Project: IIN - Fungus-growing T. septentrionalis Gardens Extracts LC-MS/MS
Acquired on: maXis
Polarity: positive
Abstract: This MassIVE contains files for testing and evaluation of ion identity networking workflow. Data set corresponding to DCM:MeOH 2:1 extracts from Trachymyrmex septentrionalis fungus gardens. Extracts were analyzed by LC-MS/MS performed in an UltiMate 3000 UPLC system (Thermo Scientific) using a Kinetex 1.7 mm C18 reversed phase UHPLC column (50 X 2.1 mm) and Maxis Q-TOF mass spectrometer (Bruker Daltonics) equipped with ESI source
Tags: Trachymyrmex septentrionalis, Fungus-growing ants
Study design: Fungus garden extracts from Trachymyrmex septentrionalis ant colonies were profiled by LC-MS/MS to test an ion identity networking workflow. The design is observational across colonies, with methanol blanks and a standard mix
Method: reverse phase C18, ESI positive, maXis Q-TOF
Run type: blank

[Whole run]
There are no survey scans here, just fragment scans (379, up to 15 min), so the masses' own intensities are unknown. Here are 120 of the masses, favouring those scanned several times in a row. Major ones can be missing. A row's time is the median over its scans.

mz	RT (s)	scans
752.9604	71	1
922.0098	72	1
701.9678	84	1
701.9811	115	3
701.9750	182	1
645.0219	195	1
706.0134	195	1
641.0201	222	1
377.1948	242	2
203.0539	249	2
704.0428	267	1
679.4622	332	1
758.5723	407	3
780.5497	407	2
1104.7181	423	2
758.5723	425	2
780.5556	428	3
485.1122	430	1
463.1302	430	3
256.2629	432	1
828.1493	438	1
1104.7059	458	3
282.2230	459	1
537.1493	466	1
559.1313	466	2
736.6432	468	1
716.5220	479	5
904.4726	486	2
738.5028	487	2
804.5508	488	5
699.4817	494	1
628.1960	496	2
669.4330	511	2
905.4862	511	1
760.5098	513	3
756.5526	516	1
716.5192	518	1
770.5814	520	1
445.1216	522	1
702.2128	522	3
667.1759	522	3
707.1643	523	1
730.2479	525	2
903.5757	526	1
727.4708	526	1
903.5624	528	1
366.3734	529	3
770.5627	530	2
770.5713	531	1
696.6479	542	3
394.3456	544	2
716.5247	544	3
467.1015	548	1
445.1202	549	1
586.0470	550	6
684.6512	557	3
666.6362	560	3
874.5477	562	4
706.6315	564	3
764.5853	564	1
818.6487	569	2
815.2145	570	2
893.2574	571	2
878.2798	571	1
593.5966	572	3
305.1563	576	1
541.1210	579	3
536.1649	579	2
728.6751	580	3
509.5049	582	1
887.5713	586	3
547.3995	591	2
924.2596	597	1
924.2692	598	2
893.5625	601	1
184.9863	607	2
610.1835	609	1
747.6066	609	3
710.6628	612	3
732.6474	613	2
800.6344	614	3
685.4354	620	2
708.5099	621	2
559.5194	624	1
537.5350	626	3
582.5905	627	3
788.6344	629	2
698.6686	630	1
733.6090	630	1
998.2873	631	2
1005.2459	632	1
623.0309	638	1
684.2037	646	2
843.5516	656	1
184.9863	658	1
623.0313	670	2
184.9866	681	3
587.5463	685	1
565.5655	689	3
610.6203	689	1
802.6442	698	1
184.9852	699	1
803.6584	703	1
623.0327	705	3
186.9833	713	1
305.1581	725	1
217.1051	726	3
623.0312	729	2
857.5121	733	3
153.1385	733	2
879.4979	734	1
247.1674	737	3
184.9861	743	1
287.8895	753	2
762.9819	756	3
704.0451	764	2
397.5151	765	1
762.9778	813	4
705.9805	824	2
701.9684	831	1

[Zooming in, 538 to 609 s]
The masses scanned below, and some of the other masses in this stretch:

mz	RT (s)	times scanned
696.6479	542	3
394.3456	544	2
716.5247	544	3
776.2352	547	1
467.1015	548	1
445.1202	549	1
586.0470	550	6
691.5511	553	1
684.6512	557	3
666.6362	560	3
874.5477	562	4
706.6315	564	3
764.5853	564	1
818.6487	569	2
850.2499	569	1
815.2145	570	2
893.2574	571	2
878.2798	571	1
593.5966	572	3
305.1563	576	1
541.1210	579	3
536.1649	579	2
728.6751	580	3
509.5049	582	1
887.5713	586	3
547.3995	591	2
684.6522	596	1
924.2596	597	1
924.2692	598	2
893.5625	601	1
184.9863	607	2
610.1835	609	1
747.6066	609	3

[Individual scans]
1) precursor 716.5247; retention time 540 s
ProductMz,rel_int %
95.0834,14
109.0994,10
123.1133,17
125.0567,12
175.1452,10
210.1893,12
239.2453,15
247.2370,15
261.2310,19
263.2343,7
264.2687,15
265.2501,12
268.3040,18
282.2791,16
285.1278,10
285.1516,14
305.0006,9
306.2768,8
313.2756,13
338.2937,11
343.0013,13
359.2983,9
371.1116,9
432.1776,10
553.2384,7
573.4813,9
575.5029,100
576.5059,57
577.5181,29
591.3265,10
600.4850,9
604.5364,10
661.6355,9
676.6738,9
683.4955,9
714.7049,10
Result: [M+H]+ of PE 34:2, C39H74NO8P (rule-based lipid annotation).
Assigned peaks: 264.2687 C18H34N+; 265.2501 C18H33O+; 282.2791 C18H36NO+; 285.1278 C21H17O+; 306.2768 C20H36NO+; 575.5029 C37H67O4+; 577.5181 C37H69O4+

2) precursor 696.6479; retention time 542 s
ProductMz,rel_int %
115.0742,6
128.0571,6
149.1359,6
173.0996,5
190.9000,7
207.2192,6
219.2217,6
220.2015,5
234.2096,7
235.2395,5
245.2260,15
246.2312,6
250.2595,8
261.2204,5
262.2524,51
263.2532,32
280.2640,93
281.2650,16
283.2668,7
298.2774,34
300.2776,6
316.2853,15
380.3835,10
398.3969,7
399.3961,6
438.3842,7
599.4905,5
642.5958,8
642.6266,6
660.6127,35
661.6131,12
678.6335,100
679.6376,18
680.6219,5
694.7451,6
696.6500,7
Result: Composition C43H86NO5+; not identified further. Confidence 0.92.
Assigned peaks: 115.0742 C6H11O2+; 245.2260 C18H29+; 261.2204 C18H29O+; 262.2524 C18H32N+; 280.2640 C18H34NO+; 316.2853 C18H38NO3+; 398.3969 C25H52NO2+; 678.6335 C43H84NO4+ (loss of H2O); 680.6219 C42H82NO5+ (loss of CH4); 696.6500 C43H86NO5+ (precursor)

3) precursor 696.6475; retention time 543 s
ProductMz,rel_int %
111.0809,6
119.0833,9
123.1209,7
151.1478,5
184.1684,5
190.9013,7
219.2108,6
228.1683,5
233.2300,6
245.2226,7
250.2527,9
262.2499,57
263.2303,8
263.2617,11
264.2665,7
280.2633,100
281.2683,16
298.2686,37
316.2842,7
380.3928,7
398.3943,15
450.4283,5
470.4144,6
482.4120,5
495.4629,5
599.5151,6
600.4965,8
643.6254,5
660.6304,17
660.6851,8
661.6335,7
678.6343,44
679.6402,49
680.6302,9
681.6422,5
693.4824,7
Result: A weak lead: Cer 43:1;O4, C43H85NO5, [M+H]+.

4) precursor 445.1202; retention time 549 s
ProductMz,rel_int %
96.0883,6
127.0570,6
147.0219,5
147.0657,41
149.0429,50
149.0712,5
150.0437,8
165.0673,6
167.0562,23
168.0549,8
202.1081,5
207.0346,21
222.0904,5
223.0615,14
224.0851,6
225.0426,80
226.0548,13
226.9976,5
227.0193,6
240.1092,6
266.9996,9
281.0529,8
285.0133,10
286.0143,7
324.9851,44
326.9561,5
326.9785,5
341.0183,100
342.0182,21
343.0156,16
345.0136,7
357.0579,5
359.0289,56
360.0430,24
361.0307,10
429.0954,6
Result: Reads as siloxane background ion. This scan alone may not settle the call. Confidence 0.93.

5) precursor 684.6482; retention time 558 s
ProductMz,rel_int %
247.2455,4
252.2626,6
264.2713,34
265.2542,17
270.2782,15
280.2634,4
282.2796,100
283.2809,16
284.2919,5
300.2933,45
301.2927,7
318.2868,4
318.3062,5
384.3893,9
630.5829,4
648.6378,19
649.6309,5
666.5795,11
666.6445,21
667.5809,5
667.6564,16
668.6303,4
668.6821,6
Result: Probably Cer 42:0;O4, C42H85NO5, as [M+H]+. This scan alone may not settle the call. Confidence 0.70.
Assigned peaks: 265.2542 C18H33O+; 270.2782 C17H36NO+; 280.2634 C18H34NO+; 282.2796 C18H36NO+; 666.6445 C42H84NO4+ (loss of H2O)

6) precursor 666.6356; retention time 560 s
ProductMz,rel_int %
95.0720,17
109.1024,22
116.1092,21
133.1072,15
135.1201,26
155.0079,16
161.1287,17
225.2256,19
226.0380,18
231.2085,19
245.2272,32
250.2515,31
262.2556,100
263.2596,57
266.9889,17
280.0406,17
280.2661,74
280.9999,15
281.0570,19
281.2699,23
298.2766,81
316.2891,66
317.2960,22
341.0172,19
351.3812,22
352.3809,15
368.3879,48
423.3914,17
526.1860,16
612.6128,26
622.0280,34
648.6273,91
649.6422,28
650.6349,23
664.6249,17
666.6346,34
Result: Composition C42H84NO4+; not identified further. This scan alone may not settle the call.

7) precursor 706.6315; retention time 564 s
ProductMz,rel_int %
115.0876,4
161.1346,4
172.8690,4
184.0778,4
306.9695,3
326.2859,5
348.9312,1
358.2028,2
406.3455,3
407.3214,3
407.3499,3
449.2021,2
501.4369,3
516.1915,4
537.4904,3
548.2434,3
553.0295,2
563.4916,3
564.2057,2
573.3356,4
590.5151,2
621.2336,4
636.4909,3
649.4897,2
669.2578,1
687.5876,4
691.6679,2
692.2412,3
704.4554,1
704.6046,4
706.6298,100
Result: Composition C42H85NNaO5+; not identified further. Another ion of the same compound would help confirm this.

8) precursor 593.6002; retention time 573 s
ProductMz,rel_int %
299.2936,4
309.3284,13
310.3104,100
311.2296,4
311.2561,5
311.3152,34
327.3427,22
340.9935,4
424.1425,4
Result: Best ion formula, uncertain: C38H77N2O2+. This scan alone may not settle the call. Confidence 0.73.
Assigned peaks: 299.2936 C19H39O2+; 309.3284 C20H41N2+; 310.3104 C20H40NO+
Possible structures for C38H76N2O2 [M+H]+ (probability): CCCCCCCCCCCCCCCCCC(=O)NCCNC(=O)CCCCCCCCCCCCCCCCC: 0.29; CC(C)CCCCCCCCCCCCCCC(=O)NCCNC(=O)CCCCCCCCCCCCCCC(C)C: 0.06; none of these: 0.65

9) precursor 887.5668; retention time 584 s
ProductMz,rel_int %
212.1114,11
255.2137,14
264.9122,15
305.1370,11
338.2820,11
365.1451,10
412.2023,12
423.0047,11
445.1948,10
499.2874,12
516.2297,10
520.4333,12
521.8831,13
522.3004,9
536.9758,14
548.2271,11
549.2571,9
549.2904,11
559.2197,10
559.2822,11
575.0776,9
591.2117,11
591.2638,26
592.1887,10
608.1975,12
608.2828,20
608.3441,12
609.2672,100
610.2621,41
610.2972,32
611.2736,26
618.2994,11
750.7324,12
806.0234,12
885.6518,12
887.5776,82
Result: Best ion formula, uncertain: C55H75N4O6+. Confidence 0.57.
Assigned peaks: 365.1451 C16H21N4O6+; 445.1948 C35H25+; 516.2297 C33H30N3O3+; 559.2197 C35H31N2O5+; 591.2638 C35H35N4O5+; 608.3441 C38H46N3O4+; 609.2672 C35H37N4O6+; 618.2994 C38H40N3O5+; 887.5776 C55H75N4O6+ (precursor)
Possible structures for C55H74N4O6 [M+H]+ (probability): Bacteriochlorophyll B, CC=C1c2cc3[nH]c4c(c3C)C(=O)C(C(=O)OC)c4c3nc(cc4[nH]c(cc(n2)C1C)c(C(C)=O)c4C)C(C)C3CCC(=O)OCC=C(C)CCCC(C)CCCC(C)CCCC(C)C: 0.19; none of these: 0.81

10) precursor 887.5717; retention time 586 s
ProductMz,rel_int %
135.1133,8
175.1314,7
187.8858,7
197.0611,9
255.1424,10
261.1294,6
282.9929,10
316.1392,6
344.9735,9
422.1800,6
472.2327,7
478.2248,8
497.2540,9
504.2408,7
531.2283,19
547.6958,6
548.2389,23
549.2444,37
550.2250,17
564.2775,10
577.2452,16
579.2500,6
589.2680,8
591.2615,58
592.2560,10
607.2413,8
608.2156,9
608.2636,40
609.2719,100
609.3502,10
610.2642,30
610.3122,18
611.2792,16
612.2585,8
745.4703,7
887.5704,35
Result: Best ion formula, uncertain: C55H75N4O6+. Confidence 0.57.
Assigned peaks: 135.1133 C5H15N2O2+; 197.0611 C13H9O2+; 261.1294 C19H17O+; 497.2540 C30H33N4O3+; 531.2283 C34H31N2O4+; 548.2389 C35H34NO5+; 549.2444 C33H33N4O4+; 550.2250 C34H32NO6+; 564.2775 C36H38NO5+; 577.2452 C34H33N4O5+; 579.2500 C35H35N2O6+; 589.2680 C37H37N2O5+; 591.2615 C35H35N4O5+; 609.2719 C35H37N4O6+; 609.3502 C42H45N2O2+; 610.3122 C38H44NO6+; 887.5704 C55H75N4O6+ (precursor)
Possible structures for C55H74N4O6 [M+H]+ (probability): Bacteriochlorophyll B, CC=C1c2cc3[nH]c4c(c3C)C(=O)C(C(=O)OC)c4c3nc(cc4[nH]c(cc(n2)C1C)c(C(C)=O)c4C)C(C)C3CCC(=O)OCC=C(C)CCCC(C)CCCC(C)CCCC(C)C: 0.35; none of these: 0.65

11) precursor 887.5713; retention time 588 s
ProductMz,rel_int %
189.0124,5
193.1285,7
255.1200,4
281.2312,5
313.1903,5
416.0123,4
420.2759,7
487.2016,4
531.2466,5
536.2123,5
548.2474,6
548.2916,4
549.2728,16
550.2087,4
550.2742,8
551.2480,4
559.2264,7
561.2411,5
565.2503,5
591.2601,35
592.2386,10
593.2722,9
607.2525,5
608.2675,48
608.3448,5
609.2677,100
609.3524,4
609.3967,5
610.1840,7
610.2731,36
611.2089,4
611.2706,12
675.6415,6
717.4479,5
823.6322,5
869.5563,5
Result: Best ion formula, uncertain: C55H75N4O6+. This scan alone may not settle the call. Confidence 0.62.
Assigned peaks: 193.1285 C6H17N4O3+; 281.2312 C15H29N4O+; 313.1903 C19H25N2O2+; 420.2759 C24H38NO5+; 531.2466 C31H35N2O6+; 548.2474 C35H34NO5+; 548.2916 C35H38N3O3+; 559.2264 C35H31N2O5+; 561.2411 C35H33N2O5+; 591.2601 C35H35N4O5+; 592.2386 C35H34N3O6+; 593.2722 C35H37N4O5+; 607.2525 C35H35N4O6+; 608.3448 C38H46N3O4+; 609.2677 C35H37N4O6+; 717.4479 C48H61O5+; 869.5563 C55H73N4O5+ (loss of H2O)
Possible structures for C55H74N4O6 [M+H]+ (probability): Bacteriochlorophyll B, CC=C1c2cc3[nH]c4c(c3C)C(=O)C(C(=O)OC)c4c3nc(cc4[nH]c(cc(n2)C1C)c(C(C)=O)c4C)C(C)C3CCC(=O)OCC=C(C)CCCC(C)CCCC(C)CCCC(C)C: 0.10; C=Cc1c2[nH]c(c1C)C=C1NC(=C3c4[nH]c(c(C)c4C(=O)C3C(=O)OC)C=c3[nH]c(c(C=O)c3CC)=C2)C(CCC(=O)OCC=C(C)CCCC(C)CCCC(C)CCCC(C)C)C1C: 0.03; C=Cc1c(=CO)c2cc3nc(c4c5nc(cc6[nH]c(cc1[nH]2)c(C)c6CC)=C(C)C5=C(O)C4C(=O)OC)C(CCC(=O)OCC=C(C)CCCC(C)CCCC(C)CCCC(C)C)C3C: 0.03; none of these: 0.84

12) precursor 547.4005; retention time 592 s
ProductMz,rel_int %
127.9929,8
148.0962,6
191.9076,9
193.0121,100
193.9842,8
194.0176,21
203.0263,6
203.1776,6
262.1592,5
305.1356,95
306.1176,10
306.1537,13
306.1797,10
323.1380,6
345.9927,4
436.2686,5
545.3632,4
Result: Ion C33H55O6+, likely [M+H]+ of C33H54O6; structure open. Confidence 0.95. Likely class: Benzene and substituted derivatives.
Assigned peaks: 193.0121 C9H5O5+; 203.1776 C15H23+; 305.1356 C17H21O5+
Possible structures for C33H54O6 [M+H]+ (probability): trioctyl benzene-1,2,4-tricarboxylate, CCCCCCCCOC(=O)c1ccc(C(=O)OCCCCCCCC)c(C(=O)OCCCCCCCC)c1: 0.38; Tris(2-ethylhexyl)trimellitate, CCCCC(CC)COC(=O)c1ccc(C(=O)OCC(CC)CCCC)c(C(=O)OCC(CC)CCCC)c1: 0.32; none of these: 0.30

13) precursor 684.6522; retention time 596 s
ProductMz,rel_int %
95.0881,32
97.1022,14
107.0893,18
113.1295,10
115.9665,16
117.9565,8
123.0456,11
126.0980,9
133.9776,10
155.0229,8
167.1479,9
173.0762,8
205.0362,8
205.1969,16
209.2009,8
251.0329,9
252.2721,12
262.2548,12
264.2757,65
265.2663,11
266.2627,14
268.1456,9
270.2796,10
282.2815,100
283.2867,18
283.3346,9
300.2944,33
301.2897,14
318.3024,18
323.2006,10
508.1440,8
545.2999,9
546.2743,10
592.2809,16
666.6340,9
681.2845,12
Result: Best ion formula, uncertain: C42H86NO5+. Much of the strong signal is not assigned to this ion.

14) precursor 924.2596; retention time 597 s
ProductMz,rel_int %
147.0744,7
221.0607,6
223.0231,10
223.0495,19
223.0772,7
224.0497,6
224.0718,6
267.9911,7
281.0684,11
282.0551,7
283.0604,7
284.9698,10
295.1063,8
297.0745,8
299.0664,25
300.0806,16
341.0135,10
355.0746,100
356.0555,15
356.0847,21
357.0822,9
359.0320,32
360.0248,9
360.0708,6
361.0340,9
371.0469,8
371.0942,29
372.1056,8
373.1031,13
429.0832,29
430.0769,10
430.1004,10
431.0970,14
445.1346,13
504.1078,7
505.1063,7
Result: Reads as siloxane background ion. This scan alone may not settle the call. Confidence 0.88.

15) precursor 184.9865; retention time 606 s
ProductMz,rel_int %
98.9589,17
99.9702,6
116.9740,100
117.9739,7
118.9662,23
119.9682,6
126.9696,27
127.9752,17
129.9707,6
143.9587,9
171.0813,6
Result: Reads as inorganic or metal-containing ion. Confidence 0.80.

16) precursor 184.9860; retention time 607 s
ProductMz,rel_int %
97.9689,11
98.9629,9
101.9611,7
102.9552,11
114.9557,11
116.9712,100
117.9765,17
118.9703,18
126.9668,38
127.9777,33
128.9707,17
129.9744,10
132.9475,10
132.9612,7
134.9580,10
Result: Reads as inorganic or metal-containing ion. Confidence 0.80.

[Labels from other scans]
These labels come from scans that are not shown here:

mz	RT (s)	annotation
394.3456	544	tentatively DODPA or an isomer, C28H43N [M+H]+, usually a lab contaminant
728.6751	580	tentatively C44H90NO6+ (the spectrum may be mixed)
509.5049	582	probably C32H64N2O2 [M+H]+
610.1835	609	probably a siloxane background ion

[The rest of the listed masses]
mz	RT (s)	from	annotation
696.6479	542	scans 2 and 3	tentatively Cer 43:1;O4, C43H85NO5 [M+H]+
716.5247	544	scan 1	PE 34:2, C39H74NO8P [M+H]+
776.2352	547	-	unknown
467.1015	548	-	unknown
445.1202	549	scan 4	probably a siloxane background ion
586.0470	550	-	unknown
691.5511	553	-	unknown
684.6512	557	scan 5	likely Cer 42:0;O4, C42H85NO5 [M+H]+
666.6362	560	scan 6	probably C42H84NO4+
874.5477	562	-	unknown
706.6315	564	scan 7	probably C42H85NNaO5+
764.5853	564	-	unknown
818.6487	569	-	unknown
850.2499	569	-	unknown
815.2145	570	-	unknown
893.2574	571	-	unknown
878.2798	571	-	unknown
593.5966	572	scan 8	tentatively C38H77N2O2+
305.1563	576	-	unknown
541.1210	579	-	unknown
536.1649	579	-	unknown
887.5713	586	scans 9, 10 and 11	tentatively C55H75N4O6+
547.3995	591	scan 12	probably C33H54O6 [M+H]+
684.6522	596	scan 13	tentatively C42H86NO5+ (the spectrum may be mixed)
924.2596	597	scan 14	probably a siloxane background ion
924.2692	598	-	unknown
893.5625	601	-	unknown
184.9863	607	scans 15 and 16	probably an inorganic or metal-containing ion
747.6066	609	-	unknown